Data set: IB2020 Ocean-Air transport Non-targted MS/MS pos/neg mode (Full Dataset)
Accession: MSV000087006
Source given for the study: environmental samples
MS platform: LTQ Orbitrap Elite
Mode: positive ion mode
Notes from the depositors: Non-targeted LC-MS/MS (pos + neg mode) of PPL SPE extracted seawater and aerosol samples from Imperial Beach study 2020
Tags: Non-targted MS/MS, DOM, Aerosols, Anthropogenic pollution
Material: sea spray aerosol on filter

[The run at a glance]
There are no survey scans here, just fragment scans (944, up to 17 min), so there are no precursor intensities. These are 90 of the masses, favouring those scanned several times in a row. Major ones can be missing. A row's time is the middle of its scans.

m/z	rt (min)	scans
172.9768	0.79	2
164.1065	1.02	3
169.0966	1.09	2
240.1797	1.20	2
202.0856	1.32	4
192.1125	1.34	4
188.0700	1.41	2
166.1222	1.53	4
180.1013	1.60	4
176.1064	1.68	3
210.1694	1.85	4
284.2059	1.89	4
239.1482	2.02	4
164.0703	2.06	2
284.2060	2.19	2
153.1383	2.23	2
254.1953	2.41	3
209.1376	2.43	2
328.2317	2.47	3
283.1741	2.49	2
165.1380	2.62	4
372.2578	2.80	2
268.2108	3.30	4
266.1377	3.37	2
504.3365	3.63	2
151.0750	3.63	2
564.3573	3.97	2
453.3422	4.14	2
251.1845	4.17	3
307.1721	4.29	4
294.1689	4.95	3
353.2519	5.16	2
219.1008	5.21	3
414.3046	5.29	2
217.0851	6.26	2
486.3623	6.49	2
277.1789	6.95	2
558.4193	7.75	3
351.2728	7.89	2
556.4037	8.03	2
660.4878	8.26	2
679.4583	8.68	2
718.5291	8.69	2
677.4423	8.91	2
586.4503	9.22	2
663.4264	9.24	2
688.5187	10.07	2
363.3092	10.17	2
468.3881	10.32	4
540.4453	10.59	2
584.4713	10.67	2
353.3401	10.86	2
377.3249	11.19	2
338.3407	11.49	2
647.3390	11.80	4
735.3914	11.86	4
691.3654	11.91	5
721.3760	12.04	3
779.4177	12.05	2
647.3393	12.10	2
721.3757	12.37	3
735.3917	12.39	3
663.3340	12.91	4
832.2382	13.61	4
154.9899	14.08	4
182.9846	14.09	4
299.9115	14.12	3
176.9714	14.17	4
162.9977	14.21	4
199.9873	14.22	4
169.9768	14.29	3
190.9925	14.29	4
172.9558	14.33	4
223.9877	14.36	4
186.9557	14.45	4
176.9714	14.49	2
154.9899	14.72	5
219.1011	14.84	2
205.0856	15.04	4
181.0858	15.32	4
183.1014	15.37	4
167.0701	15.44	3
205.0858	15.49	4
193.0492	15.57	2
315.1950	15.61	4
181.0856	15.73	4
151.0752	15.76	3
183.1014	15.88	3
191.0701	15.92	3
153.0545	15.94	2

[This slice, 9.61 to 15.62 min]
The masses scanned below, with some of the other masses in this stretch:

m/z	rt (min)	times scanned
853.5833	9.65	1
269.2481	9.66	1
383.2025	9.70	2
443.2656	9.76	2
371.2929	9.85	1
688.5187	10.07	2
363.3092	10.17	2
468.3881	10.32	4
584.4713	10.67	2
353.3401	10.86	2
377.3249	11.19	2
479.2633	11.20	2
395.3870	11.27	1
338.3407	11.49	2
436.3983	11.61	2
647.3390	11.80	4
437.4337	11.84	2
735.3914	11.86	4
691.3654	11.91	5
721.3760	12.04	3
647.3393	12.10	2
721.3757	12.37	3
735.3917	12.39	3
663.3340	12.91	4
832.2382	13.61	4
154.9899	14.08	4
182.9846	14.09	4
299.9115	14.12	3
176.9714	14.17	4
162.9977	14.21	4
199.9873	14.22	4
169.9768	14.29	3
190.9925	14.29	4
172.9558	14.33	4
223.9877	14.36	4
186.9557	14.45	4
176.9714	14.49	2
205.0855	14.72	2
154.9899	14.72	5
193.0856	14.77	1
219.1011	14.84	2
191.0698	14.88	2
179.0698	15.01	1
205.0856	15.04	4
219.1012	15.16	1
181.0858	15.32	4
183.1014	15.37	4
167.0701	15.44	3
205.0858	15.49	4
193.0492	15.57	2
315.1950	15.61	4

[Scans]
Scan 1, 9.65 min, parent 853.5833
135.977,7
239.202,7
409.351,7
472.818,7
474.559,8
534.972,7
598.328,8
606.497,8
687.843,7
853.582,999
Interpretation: Tentative composition C42H86NaO15+. This ion alone may not settle the call.

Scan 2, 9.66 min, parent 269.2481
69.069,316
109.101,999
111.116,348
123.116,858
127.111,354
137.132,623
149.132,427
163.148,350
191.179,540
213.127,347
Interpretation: By mass alone: 137.132 C10H17+, 127.111 C8H15O+, 123.116 C9H15+, 111.116 C8H15+, 109.101 C8H13+, 69.069 C5H9+.

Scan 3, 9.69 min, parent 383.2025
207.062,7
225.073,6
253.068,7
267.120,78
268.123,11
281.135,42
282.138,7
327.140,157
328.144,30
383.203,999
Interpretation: Likely Tributyl citrate, CCCCOC(=O)CC(O)(CC(=O)OCCCC)C(=O)OCCCC (C18H32O7, [M+Na]+). (p = 0.86). Class: Carboxylic acids and derivatives.
Assigned peaks:
383.203 C18H32NaO7+ precursor
327.140 C14H24NaO7+ (C4H8 lost)
281.135 C13H22NaO5+
267.120 C12H20NaO5+
253.068 C10H14NaO6+
207.062 C9H12NaO4+
Chance of each structure for C18H32O7 [M+Na]+:
Tributyl citrate, CCCCOC(=O)CC(O)(CC(=O)OCCCC)C(=O)OCCCC: 0.86
tris(2-methylpropyl) 2-hydroxypropane-1,2,3-tricarboxylate, CC(C)COC(=O)CC(O)(CC(=O)OCC(C)C)C(=O)OCC(C)C: 0.06
other: 0.08

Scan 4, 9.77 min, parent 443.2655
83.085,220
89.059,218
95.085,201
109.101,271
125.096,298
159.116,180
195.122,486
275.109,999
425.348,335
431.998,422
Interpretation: By mass alone: 125.096 C8H13O+, 109.101 C8H13+, 95.085 C7H11+, 89.059 C4H9O2+, 83.085 C6H11+. Often a marker: 89.059 (polyethylene glycol unit); isomers are possible.

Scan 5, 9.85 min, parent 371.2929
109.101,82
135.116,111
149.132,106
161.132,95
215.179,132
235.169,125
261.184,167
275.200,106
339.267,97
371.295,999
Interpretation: Composition C25H39O2+; not identified further. (p = 1.00). Class: Steroids and steroid derivatives.
Assigned peaks:
371.295 C25H39O2+ precursor
339.267 C24H35O+ (CH4O lost)
275.200 C18H27O2+ (C7H12 lost)
261.184 C17H25O2+
235.169 C15H23O2+
215.179 C16H23+
161.132 C12H17+
149.132 C11H17+
135.116 C10H15+
109.101 C8H13+

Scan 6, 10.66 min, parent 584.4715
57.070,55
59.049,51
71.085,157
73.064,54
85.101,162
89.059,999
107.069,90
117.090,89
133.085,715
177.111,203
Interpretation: Likely formula C30H62O9 ([M+NH4]+, ion C30H66NO9+). (p = 0.97). Class: Organooxygen compounds.
Assigned peaks:
177.111 C8H17O4+
133.085 C6H13O3+
117.090 C6H13O2+
107.069 C4H11O3+
89.059 C4H9O2+
85.101 C6H13+
73.064 C4H9O+
71.085 C5H11+
59.049 C3H7O+
57.070 C4H9+
Chance of each structure for C30H62O9 [M+NH4]+:
CCCCCCCCCCCCCCOCCOCCOCCOCCOCCOCCOCCOCCO: 0.53
other: 0.47

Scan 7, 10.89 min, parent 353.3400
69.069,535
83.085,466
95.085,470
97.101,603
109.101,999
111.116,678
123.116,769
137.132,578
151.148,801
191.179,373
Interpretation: Likely formula C23H44O2 ([M+H]+, ion C23H45O2+). (p = 0.91).
Assigned peaks:
191.179 C14H23+
151.148 C11H19+
137.132 C10H17+
123.116 C9H15+
111.116 C8H15+
109.101 C8H13+
97.101 C7H13+
95.085 C7H11+
83.085 C6H11+
69.069 C5H9+

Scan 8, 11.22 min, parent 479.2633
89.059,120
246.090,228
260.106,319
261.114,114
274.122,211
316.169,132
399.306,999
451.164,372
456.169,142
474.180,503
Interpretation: Losses from the precursor: SO3 to 399.306. By mass alone: 89.059 C4H9O2+.

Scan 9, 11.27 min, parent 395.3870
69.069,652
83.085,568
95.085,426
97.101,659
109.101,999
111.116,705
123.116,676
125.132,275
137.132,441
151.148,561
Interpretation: Likely formula C26H50O2 ([M+H]+, ion C26H51O2+). (p = 0.81).
Assigned peaks:
151.148 C11H19+
137.132 C10H17+
125.132 C9H17+
123.116 C9H15+
111.116 C8H15+
109.101 C8H13+
97.101 C7H13+
95.085 C7H11+
83.085 C6H11+
69.069 C5H9+

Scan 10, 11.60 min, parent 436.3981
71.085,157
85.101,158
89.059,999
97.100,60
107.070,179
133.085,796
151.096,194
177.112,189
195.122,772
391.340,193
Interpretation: Likely formula C24H50O5 ([M+NH4]+, ion C24H54NO5+). (p = 0.91). Class: Organooxygen compounds.
Assigned peaks:
391.340 C22H47O5+ (C2H7N lost)
195.122 C8H19O5+
151.096 C6H15O4+
107.070 C4H11O3+
97.100 C7H13+
85.101 C6H13+
71.085 C5H11+
Chance of each structure for C24H50O5 [M+NH4]+:
2-[2-[2-(2-hexadecoxyethoxy)ethoxy]ethoxy]ethanol, CCCCCCCCCCCCCCCCOCCOCCOCCOCCO: 0.51
other: 0.49

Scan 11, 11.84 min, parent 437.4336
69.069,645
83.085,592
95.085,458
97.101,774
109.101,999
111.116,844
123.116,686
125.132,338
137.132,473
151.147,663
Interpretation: Composition C29H57O2+; not identified further. (p = 0.96).
Assigned peaks:
151.147 C11H19+
137.132 C10H17+
125.132 C9H17+
123.116 C9H15+
111.116 C8H15+
109.101 C8H13+
97.101 C7H13+
95.085 C7H11+
83.085 C6H11+
69.069 C5H9+

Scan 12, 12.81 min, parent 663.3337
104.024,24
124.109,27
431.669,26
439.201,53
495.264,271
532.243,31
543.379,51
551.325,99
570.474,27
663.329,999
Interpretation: Tentative composition C31H47N6O10+. The call may need more than this one scan. (p = 0.61).
Assigned peaks:
663.329 C31H47N6O10+ precursor
532.243 C30H34N3O6+
495.264 C20H39N4O10+
439.201 C16H31N4O10+
Chance of each structure for C31H46N6O10 [M+H]+:
CC(NC(=O)C1CCCN1C(=O)C(NC(=O)C(Cc1ccccc1)NC(=O)C(N)CCC(=O)O)C(C)O)C(=O)NC(C(=O)O)C(C)C (in silico): 0.10
other: 0.90

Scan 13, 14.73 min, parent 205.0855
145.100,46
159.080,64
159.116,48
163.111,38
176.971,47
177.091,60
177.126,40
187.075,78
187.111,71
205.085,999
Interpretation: Composition C12H13O3+; not identified further.

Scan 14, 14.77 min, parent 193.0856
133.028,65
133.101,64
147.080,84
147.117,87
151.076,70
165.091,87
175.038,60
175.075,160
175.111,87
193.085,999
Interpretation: Likely formula C11H12O3 ([M+H]+, ion C11H13O3+). (p = 0.77).
Assigned peaks:
193.085 C11H13O3+ precursor
175.075 C11H11O2+ (H2O lost)
165.091 C10H13O2+ (CO lost)
151.076 C9H11O2+ (C2H2O lost)
147.080 C10H11O+ (CH2O2 lost)
133.028 C8H5O2+ (C3H8O lost)

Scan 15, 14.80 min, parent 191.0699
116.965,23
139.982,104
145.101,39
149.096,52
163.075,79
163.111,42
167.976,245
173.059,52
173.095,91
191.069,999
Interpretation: Composition C11H11O3+; not identified further. Possibly formed in the source.

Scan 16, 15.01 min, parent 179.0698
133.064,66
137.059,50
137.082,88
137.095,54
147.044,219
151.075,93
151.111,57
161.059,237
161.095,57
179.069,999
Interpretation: Likely Coniferyl aldehyde, COc1cc(C=CC=O)ccc1O or a close isomer (C10H10O3, [M+H]+). (p = 0.76).
Assigned peaks:
179.069 C10H11O3+ precursor
161.059 C10H9O2+ (H2O lost)
151.075 C9H11O2+ (CO lost)
147.044 C9H7O2+ (CH4O lost)
137.059 C8H9O2+ (C2H2O lost)
133.064 C9H9O+ (CH2O2 lost)
Chance of each structure for C10H10O3 [M+H]+:
Coniferyl aldehyde, COc1cc(C=CC=O)ccc1O: 0.42
3-(3-hydroxy-4-methoxyphenyl)prop-2-enal, COc1ccc(C=CC=O)cc1O: 0.07
other: 0.51

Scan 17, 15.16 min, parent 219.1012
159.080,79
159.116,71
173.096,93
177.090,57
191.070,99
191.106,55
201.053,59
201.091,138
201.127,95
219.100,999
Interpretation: Composition C13H15O3+; not identified further. (p = 0.99).
Assigned peaks:
219.100 C13H15O3+ precursor
201.091 C13H13O2+ (H2O lost)
191.106 C12H15O2+ (CO lost)
191.070 C11H11O3+ (C2H4 lost)
177.090 C11H13O2+ (C2H2O lost)
173.096 C12H13O+ (CH2O2 lost)
159.080 C11H11O+ (C2H4O2 lost)

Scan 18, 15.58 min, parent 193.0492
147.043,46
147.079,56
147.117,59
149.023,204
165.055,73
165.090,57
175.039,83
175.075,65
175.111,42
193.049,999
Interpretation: Composition C10H9O4+; not identified further. (p = 0.93).
Assigned peaks:
193.049 C10H9O4+ precursor
175.039 C10H7O3+ (H2O lost)
165.055 C9H9O3+ (CO lost)
149.023 C8H5O3+ (C2H4O lost)
147.043 C9H7O2+ (CH2O2 lost)

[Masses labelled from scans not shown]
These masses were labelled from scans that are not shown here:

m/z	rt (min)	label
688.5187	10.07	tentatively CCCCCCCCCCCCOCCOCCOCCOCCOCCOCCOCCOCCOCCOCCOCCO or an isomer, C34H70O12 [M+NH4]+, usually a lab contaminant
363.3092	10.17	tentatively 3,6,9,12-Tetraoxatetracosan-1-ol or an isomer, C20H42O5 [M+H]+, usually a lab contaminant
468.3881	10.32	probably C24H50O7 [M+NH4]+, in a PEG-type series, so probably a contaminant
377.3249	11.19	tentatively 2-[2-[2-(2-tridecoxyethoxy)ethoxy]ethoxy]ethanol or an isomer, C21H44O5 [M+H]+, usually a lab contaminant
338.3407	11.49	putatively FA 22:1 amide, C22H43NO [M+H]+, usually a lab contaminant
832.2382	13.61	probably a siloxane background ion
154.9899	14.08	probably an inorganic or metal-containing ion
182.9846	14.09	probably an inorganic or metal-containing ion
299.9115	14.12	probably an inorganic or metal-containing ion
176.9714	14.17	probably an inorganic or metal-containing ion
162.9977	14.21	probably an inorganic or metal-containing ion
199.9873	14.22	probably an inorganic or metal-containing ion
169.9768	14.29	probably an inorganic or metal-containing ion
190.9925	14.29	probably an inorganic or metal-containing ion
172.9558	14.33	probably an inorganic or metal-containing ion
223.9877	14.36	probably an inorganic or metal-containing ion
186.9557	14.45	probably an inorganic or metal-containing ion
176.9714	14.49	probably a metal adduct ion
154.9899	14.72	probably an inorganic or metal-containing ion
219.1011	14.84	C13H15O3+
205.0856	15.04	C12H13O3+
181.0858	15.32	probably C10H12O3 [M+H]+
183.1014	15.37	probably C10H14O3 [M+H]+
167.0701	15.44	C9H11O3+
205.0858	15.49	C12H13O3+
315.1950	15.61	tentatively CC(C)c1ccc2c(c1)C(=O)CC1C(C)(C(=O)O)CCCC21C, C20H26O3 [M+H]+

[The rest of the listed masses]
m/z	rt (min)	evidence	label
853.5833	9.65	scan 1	tentatively C42H86NaO15+
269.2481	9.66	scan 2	unknown
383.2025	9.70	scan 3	likely Tributyl citrate, C18H32O7 [M+Na]+, usually a lab contaminant
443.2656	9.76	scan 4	unknown
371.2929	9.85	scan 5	C25H39O2+
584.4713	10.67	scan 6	probably C30H62O9 [M+NH4]+
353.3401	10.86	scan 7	probably C23H44O2 [M+H]+
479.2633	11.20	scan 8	unknown
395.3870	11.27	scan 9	probably C26H50O2 [M+H]+
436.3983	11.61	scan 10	probably C24H50O5 [M+NH4]+
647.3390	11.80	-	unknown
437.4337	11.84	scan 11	C29H57O2+
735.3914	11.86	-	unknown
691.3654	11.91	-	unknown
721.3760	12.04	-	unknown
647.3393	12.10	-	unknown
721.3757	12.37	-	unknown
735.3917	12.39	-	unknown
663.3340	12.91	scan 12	tentatively C31H47N6O10+
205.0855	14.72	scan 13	probably C12H13O3+
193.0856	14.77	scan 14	probably C11H12O3 [M+H]+
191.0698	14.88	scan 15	probably C11H11O3+
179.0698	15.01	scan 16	likely Coniferyl aldehyde or an isomer, C10H10O3 [M+H]+
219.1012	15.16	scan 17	C13H15O3+
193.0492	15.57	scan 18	C10H9O4+